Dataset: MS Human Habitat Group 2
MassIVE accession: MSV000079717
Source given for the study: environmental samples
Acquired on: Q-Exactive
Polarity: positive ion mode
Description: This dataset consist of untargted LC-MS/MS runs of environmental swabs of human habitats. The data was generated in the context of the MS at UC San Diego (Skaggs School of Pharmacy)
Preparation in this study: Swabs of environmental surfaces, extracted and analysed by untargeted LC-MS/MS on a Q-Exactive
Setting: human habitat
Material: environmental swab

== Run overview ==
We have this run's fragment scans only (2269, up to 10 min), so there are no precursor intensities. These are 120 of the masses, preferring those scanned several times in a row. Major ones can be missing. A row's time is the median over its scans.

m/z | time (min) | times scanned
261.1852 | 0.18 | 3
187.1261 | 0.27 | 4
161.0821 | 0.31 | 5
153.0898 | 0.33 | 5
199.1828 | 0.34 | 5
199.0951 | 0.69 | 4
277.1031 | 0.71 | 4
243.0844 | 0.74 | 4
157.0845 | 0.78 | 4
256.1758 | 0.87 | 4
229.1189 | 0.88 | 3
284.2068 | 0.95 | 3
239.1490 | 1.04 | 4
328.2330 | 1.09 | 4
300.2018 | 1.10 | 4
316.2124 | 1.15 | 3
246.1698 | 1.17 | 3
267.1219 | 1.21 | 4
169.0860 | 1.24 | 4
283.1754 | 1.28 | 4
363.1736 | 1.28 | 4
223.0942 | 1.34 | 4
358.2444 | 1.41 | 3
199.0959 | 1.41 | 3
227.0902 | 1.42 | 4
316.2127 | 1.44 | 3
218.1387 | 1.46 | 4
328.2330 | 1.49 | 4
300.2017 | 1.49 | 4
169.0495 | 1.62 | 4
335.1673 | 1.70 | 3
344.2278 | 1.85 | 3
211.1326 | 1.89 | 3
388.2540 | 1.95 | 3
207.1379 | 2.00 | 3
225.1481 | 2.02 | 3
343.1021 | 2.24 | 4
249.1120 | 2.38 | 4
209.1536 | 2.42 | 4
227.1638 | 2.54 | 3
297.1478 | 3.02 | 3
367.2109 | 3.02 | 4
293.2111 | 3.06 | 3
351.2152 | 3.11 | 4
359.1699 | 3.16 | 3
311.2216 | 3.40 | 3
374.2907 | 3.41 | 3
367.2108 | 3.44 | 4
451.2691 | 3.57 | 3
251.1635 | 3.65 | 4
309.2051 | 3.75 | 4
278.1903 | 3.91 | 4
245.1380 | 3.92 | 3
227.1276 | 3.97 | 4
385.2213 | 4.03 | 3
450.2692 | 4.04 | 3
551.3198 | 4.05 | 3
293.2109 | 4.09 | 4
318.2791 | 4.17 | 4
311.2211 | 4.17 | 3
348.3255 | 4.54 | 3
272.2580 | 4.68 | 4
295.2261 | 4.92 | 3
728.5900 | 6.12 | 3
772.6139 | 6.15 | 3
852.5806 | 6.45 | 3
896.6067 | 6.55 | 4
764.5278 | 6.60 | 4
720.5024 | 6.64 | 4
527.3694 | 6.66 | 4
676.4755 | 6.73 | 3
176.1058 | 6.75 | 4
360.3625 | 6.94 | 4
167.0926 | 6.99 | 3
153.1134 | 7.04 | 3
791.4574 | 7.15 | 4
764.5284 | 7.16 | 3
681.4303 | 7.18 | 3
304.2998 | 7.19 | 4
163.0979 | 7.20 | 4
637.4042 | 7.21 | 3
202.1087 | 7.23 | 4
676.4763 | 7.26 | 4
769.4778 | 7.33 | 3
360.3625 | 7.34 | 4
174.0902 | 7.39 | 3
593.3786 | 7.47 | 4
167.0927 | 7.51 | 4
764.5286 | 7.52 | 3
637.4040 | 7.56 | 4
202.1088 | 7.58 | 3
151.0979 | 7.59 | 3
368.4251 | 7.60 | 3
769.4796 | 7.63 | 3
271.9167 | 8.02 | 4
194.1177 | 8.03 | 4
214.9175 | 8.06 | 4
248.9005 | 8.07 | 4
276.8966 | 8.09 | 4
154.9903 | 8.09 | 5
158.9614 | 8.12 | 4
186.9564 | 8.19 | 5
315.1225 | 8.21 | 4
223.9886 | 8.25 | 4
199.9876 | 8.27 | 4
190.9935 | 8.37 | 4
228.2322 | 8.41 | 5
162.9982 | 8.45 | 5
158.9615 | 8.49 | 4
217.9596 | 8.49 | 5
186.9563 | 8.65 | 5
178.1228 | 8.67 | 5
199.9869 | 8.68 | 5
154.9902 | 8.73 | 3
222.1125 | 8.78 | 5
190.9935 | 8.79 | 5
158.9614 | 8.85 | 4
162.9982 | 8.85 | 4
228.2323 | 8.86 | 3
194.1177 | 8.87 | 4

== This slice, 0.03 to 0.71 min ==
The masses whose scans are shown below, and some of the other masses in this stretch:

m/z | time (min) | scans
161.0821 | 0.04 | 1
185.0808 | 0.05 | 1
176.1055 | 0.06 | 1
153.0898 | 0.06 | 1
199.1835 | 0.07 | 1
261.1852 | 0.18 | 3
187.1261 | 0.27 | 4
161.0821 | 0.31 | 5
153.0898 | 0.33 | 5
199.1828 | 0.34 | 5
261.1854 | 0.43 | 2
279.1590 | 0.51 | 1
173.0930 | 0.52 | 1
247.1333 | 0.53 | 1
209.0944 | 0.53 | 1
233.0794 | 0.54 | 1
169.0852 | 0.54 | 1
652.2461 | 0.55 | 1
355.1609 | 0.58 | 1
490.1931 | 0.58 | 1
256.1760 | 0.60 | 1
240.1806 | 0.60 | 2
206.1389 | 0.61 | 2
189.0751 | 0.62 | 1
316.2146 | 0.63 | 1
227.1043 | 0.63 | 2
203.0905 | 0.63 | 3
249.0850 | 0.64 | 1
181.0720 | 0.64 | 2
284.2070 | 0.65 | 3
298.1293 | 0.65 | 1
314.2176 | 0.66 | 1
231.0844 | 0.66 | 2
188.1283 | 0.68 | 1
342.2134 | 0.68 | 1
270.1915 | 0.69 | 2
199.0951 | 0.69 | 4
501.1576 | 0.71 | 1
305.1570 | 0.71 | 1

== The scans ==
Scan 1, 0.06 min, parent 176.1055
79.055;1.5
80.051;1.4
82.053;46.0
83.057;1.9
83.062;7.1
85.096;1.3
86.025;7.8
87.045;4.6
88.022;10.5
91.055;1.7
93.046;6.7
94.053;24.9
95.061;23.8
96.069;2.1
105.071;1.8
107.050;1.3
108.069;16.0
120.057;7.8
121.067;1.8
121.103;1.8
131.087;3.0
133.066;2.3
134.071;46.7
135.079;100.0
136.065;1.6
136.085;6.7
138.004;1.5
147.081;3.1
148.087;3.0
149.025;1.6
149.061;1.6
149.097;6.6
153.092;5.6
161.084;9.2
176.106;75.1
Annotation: Tentative composition C9H15NNaO+. This ion alone may not settle the call.
Annotated peaks: 135.079: C7H12NaO+ (loss of C2H3N); 176.106: precursor

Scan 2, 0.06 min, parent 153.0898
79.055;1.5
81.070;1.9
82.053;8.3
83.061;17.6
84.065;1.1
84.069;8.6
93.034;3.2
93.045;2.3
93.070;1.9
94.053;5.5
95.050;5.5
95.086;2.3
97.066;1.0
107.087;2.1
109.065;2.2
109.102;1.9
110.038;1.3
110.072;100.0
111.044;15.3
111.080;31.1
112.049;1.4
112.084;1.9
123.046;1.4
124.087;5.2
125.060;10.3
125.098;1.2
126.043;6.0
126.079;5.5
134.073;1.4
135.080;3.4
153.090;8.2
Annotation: C9H13O2+; most likely C9H12O2 as [M+H]+. No structure assigned.

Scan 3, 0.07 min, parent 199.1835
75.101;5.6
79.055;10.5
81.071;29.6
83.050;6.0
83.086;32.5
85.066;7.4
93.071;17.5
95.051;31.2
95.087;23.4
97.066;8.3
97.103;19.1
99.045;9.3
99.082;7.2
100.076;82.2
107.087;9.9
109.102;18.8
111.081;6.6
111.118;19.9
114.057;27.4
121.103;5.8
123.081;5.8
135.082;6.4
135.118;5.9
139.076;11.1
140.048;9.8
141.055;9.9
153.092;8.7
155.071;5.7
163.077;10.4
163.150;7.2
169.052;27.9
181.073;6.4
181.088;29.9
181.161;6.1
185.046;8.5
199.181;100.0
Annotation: No annotation.

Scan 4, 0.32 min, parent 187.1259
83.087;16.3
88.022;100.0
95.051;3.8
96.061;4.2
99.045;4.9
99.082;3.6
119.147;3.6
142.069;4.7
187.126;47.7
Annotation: [M+H]+ of C9H18N2S, probably 3-cyclohexyl-1,1-dimethylthiourea, CN(C)C(=S)NC1CCCCC1.
Candidates for C9H18N2S [M+H]+, with the chance of each: 3-cyclohexyl-1,1-dimethylthiourea, CN(C)C(=S)NC1CCCCC1 (0.74); something else (0.26)
Annotated peaks: 88.022: C3H6NS+ (loss of C6H13N); 142.069: C7H12NS+ (loss of C2H7N); 187.126: precursor

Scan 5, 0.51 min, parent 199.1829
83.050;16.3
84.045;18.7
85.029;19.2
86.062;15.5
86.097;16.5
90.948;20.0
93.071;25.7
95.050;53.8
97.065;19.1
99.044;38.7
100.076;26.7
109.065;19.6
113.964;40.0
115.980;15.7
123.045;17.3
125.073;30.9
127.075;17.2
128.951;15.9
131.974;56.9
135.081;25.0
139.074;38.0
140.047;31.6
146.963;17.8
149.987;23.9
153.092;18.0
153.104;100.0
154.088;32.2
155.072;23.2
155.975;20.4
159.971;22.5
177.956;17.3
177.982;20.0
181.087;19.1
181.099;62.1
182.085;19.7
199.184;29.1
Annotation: Small ions: 100.076 C5H10NO+, 97.065 C6H9O+, 86.097 C5H12N+, 84.045 C4H6NO+, 83.050 C5H7O+. Possible markers: 86.097 (leucine or isoleucine immonium), 84.045 (glutamate or glutamine fragment).

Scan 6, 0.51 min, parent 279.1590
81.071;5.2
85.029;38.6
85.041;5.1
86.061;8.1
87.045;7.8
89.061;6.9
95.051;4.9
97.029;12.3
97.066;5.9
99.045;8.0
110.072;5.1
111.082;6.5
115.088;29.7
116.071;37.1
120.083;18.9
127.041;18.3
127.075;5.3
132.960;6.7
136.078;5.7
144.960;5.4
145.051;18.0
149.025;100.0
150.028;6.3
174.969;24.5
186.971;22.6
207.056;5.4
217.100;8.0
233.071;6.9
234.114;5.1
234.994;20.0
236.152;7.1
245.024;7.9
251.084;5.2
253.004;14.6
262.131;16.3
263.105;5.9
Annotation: Small ions: 145.051 C7H5N4+, 116.071 C5H10NO2+, 89.061 C4H9O2+, 85.029 C4H5O2+.

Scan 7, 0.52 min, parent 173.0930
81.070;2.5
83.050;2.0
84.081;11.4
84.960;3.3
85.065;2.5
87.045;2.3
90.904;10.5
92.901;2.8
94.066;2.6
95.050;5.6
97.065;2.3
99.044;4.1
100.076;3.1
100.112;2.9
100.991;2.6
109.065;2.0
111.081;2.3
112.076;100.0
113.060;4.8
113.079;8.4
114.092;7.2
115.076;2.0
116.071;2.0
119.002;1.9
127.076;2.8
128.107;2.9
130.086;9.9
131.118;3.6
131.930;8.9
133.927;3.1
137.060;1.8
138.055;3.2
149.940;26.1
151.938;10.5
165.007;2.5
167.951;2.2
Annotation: C7H13N2O3+; most likely C7H12N2O3 as [M+H]+. No structure assigned.
Annotated peaks: 84.081: C5H10N+ (loss of C2H3NO3); 95.050: C6H7O+ (loss of CH6N2O2); 99.044: C5H7O2+ (loss of C2H6N2O); 112.076: C6H10NO+ (loss of CH3NO2); 113.060: C6H9O2+ (loss of CH4N2O); 114.092: C6H12NO+ (loss of CHNO2); 130.086: C6H12NO2+ (loss of HNCO)

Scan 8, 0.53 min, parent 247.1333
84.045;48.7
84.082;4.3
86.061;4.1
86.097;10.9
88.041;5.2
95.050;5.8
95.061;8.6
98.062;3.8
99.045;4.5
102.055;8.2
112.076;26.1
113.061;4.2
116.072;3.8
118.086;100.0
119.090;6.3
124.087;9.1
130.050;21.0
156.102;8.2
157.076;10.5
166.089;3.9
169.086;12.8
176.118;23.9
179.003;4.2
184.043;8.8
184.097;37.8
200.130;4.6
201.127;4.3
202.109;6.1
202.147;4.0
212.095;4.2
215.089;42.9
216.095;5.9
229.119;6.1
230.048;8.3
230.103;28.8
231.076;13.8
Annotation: Precursor loses C6H6 to 169.086. Small ions: 112.076 C6H10NO+, 95.061 C5H7N2+, 95.050 C6H7O+, 86.097 C5H12N+, 84.045 C4H6NO+. Possible markers: 84.045 (glutamate or glutamine fragment).

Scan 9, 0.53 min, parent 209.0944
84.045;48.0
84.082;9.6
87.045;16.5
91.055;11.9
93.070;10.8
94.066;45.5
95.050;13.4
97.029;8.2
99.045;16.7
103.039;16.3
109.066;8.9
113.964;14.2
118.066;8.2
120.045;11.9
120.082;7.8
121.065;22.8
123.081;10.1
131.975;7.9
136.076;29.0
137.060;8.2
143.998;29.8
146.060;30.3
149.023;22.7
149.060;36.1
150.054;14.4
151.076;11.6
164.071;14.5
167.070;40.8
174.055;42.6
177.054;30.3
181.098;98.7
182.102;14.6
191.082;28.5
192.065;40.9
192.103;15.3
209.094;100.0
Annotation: Small ions: 137.060 C8H9O2+, 123.081 C8H11O+, 121.065 C8H9O+, 120.082 C8H10N+, 118.066 C8H8N+, 109.066 C7H9O+, 103.039 C4H7O3+, 99.045 C5H7O2+, 97.029 C5H5O2+, 95.050 C6H7O+, 94.066 C6H8N+, 93.070 C7H9+, 91.055 C7H7+, 87.045 C4H7O2+, 84.082 C5H10N+, 84.045 C4H6NO+. Possible markers: 84.045 (glutamate or glutamine fragment).

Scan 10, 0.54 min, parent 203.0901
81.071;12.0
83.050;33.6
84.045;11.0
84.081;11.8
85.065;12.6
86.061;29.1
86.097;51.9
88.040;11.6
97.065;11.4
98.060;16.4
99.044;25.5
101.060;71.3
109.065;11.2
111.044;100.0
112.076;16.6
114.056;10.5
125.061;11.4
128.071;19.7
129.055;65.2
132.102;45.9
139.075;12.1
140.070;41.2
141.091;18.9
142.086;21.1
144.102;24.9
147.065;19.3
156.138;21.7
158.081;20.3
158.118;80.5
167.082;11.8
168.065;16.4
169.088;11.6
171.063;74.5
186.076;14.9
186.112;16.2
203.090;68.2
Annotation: Precursor loses CH2O2 + H2O to 139.075. Small ions: 112.076 C6H10NO+, 111.044 C6H7O2+, 109.065 C7H9O+, 101.060 C5H9O2+, 99.044 C5H7O2+, 98.060 C5H8NO+, 97.065 C6H9O+, 86.061 C4H8NO+, 85.065 C5H9O+, 84.081 C5H10N+, 84.045 C4H6NO+, 83.050 C5H7O+, 81.071 C6H9+.

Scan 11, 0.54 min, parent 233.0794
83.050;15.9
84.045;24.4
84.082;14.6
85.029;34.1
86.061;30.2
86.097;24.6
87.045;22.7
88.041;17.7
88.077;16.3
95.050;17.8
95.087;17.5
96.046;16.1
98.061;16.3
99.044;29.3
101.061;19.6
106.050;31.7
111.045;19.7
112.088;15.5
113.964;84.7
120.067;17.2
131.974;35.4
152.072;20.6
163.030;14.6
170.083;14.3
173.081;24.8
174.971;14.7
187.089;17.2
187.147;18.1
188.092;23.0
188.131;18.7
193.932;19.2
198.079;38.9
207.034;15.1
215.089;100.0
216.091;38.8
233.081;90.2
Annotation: Small ions: 99.044 C5H7O2+, 87.045 C4H7O2+, 86.097 C5H12N+, 86.061 C4H8NO+, 85.029 C4H5O2+, 84.045 C4H6NO+. Possible markers: 86.097 (leucine or isoleucine immonium), 84.045 (glutamate or glutamine fragment).

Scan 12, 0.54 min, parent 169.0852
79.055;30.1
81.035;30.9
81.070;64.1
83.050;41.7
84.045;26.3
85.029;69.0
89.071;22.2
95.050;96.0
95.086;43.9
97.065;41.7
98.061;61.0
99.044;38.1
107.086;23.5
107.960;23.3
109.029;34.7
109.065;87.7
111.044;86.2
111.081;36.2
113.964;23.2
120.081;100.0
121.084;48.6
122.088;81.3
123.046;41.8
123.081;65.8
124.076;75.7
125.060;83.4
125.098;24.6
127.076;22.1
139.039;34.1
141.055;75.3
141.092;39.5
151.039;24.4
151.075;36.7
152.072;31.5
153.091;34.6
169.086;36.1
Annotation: Precursor loses C2H4 to 141.055, CH2O2 to 123.081, C2H4O2 to 109.065, C2H2O3 to 95.086. Small ions: 127.076 C7H11O2+, 124.076 C7H10NO+, 120.081 C8H10N+, 111.081 C7H11O+, 111.044 C6H7O2+, 109.065 C7H9O+, 109.029 C6H5O2+, 107.086 C8H11+, 99.044 C5H7O2+, 98.061 C5H8NO+, 97.065 C6H9O+, 95.086 C7H11+, 95.050 C6H7O+, 89.071 C3H9N2O+, 85.029 C4H5O2+, 83.050 C5H7O+, 81.070 C6H9+, 79.055 C6H7+. Possible markers: 120.081 (phenylalanine immonium).

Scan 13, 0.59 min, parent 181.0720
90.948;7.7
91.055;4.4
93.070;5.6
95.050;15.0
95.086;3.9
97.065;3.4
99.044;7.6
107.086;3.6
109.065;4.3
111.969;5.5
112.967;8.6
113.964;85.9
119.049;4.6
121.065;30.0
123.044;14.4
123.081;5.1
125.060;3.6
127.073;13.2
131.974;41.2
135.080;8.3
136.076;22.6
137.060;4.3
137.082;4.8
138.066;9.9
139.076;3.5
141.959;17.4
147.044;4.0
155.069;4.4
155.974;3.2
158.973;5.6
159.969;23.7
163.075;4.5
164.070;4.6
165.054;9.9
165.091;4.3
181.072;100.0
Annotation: Tentative composition C7H9N4O2+.

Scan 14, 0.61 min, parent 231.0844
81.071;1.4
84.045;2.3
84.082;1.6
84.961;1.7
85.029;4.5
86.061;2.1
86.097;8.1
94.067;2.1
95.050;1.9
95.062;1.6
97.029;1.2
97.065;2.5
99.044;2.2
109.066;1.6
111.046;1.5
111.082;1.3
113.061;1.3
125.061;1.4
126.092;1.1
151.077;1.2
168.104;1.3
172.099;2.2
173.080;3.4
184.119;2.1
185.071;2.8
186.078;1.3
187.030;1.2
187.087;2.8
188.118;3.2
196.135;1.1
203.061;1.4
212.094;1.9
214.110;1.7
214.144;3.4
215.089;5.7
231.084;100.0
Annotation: Small ions: 126.092 C7H12NO+, 84.045 C4H6NO+. Possible markers: 84.045 (glutamate or glutamine fragment).

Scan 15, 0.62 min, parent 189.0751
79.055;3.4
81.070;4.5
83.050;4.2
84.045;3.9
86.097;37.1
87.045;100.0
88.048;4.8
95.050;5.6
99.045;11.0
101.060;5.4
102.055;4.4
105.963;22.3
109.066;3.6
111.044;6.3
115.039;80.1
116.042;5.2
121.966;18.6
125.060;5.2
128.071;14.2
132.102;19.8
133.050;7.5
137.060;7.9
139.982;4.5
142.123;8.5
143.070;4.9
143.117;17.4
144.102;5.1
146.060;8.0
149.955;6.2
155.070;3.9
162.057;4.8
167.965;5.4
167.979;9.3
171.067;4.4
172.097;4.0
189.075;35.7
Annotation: Small ions: 128.071 C6H10NO2+, 125.060 C7H9O2+, 115.039 C5H7O3+, 111.044 C6H7O2+, 101.060 C5H9O2+, 99.045 C5H7O2+, 95.050 C6H7O+, 87.045 C4H7O2+.

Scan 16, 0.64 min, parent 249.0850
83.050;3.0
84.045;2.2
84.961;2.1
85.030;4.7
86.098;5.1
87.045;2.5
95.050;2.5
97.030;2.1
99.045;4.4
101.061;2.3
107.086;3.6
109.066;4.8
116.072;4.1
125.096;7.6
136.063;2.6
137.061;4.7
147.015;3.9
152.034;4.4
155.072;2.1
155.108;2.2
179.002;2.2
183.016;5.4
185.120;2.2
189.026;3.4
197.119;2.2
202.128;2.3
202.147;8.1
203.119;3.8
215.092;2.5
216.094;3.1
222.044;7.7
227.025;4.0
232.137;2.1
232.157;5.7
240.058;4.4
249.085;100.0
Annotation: Ion formula C10H14N2NaO4+; adduct and structure open. This ion alone may not settle the call.

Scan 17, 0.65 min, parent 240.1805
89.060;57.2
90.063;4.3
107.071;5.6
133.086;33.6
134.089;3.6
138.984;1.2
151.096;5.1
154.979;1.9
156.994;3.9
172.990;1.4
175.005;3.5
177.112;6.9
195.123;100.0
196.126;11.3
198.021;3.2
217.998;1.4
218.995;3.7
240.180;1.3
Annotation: [M+NH4]+ of C10H22O5, probably 3,6,9,12-Tetraoxatetradecan-1-ol, CCOCCOCCOCCOCCO.
Candidates for C10H22O5 [M+NH4]+, with the chance of each: 3,6,9,12-Tetraoxatetradecan-1-ol, CCOCCOCCOCCOCCO (0.73); something else (0.27)
Annotated peaks: 89.060: C4H9O2+; 107.071: C4H11O3+ (piece *OCCOCCO); 151.096: C6H15O4+ (piece *OCCOCCOCCO); 177.112: C8H17O4+; 195.123: C8H19O5+ (loss of C2H7N); 240.180: precursor

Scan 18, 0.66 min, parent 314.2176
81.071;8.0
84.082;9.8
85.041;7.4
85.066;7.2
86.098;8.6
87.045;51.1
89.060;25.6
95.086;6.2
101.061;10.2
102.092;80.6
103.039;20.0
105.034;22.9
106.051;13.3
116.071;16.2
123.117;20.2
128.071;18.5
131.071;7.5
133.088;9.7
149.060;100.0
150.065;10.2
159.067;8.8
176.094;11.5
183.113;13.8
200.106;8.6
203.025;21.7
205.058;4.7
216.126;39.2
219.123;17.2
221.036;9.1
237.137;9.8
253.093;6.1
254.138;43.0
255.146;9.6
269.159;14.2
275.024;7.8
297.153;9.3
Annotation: Tentative composition C13H32NO7+. This spectrum alone may not be enough to confirm it.
Annotated peaks: 85.066: C5H9O+; 87.045: C4H7O2+; 89.060: C4H9O2+; 95.086: C7H11+; 103.039: C4H7O3+; 105.034: C7H5O+; 123.117: C9H15+; 131.071: C6H11O3+; 149.060: C9H9O2+; 219.123: C10H19O5+; 269.159: C11H25O7+ (loss of C2H7N)

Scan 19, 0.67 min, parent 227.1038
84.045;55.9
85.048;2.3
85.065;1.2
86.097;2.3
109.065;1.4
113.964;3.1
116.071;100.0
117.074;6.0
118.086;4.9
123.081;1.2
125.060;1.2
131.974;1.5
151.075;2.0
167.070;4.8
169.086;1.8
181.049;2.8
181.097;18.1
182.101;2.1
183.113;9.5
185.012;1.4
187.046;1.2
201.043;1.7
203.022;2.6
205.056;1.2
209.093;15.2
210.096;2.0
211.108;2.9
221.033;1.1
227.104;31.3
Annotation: Tentative composition C10H15N2O4+. A better scan would help confirm this.
Annotated peaks: 84.045: C4H6NO+ (loss of C6H9NO3); 116.071: C5H10NO2+ (loss of C5H5NO2); 118.086: C5H12NO2+ (loss of C5H3NO2); 167.070: C9H11O3+ (loss of CH4N2O); 181.097: C9H13N2O2+ (loss of CH2O2); 183.113: C9H15N2O2+ (loss of CO2); 209.093: C10H13N2O3+ (loss of H2O); 227.104: precursor

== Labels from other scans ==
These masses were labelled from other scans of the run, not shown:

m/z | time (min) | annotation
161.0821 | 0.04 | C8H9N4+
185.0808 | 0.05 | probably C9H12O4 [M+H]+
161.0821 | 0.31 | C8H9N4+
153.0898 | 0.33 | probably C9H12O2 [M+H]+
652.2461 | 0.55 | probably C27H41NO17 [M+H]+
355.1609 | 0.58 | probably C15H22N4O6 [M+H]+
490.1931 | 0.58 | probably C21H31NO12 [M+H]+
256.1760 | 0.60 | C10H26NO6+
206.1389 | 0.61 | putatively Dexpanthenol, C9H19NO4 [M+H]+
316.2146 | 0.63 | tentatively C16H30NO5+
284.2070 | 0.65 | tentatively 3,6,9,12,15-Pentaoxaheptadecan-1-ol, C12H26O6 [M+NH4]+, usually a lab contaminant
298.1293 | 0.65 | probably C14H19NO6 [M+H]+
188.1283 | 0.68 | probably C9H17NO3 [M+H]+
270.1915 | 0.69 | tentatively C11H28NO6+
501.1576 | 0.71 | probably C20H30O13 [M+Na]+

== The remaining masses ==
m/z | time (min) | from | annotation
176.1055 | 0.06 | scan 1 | tentatively C9H15NNaO+
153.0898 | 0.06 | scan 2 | probably C9H12O2 [M+H]+
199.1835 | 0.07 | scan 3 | not assigned
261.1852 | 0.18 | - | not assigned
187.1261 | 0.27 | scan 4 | likely 3-cyclohexyl-1,1-dimethylthiourea, C9H18N2S [M+H]+
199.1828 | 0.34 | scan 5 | not assigned
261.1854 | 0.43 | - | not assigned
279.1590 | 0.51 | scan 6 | not assigned
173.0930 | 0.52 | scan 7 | probably C7H12N2O3 [M+H]+
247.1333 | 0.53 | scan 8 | not assigned
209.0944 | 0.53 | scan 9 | not assigned
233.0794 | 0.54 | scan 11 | not assigned
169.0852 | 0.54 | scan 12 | not assigned
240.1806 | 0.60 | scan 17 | likely 3,6,9,12-Tetraoxatetradecan-1-ol, C10H22O5 [M+NH4]+, usually a lab contaminant
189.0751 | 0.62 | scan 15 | not assigned
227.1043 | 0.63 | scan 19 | tentatively C10H15N2O4+
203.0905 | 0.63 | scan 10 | not assigned
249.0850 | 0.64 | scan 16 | probably C10H14N2NaO4+
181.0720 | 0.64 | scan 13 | tentatively C7H9N4O2+
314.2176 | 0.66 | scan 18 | tentatively C13H32NO7+
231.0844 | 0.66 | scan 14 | not assigned
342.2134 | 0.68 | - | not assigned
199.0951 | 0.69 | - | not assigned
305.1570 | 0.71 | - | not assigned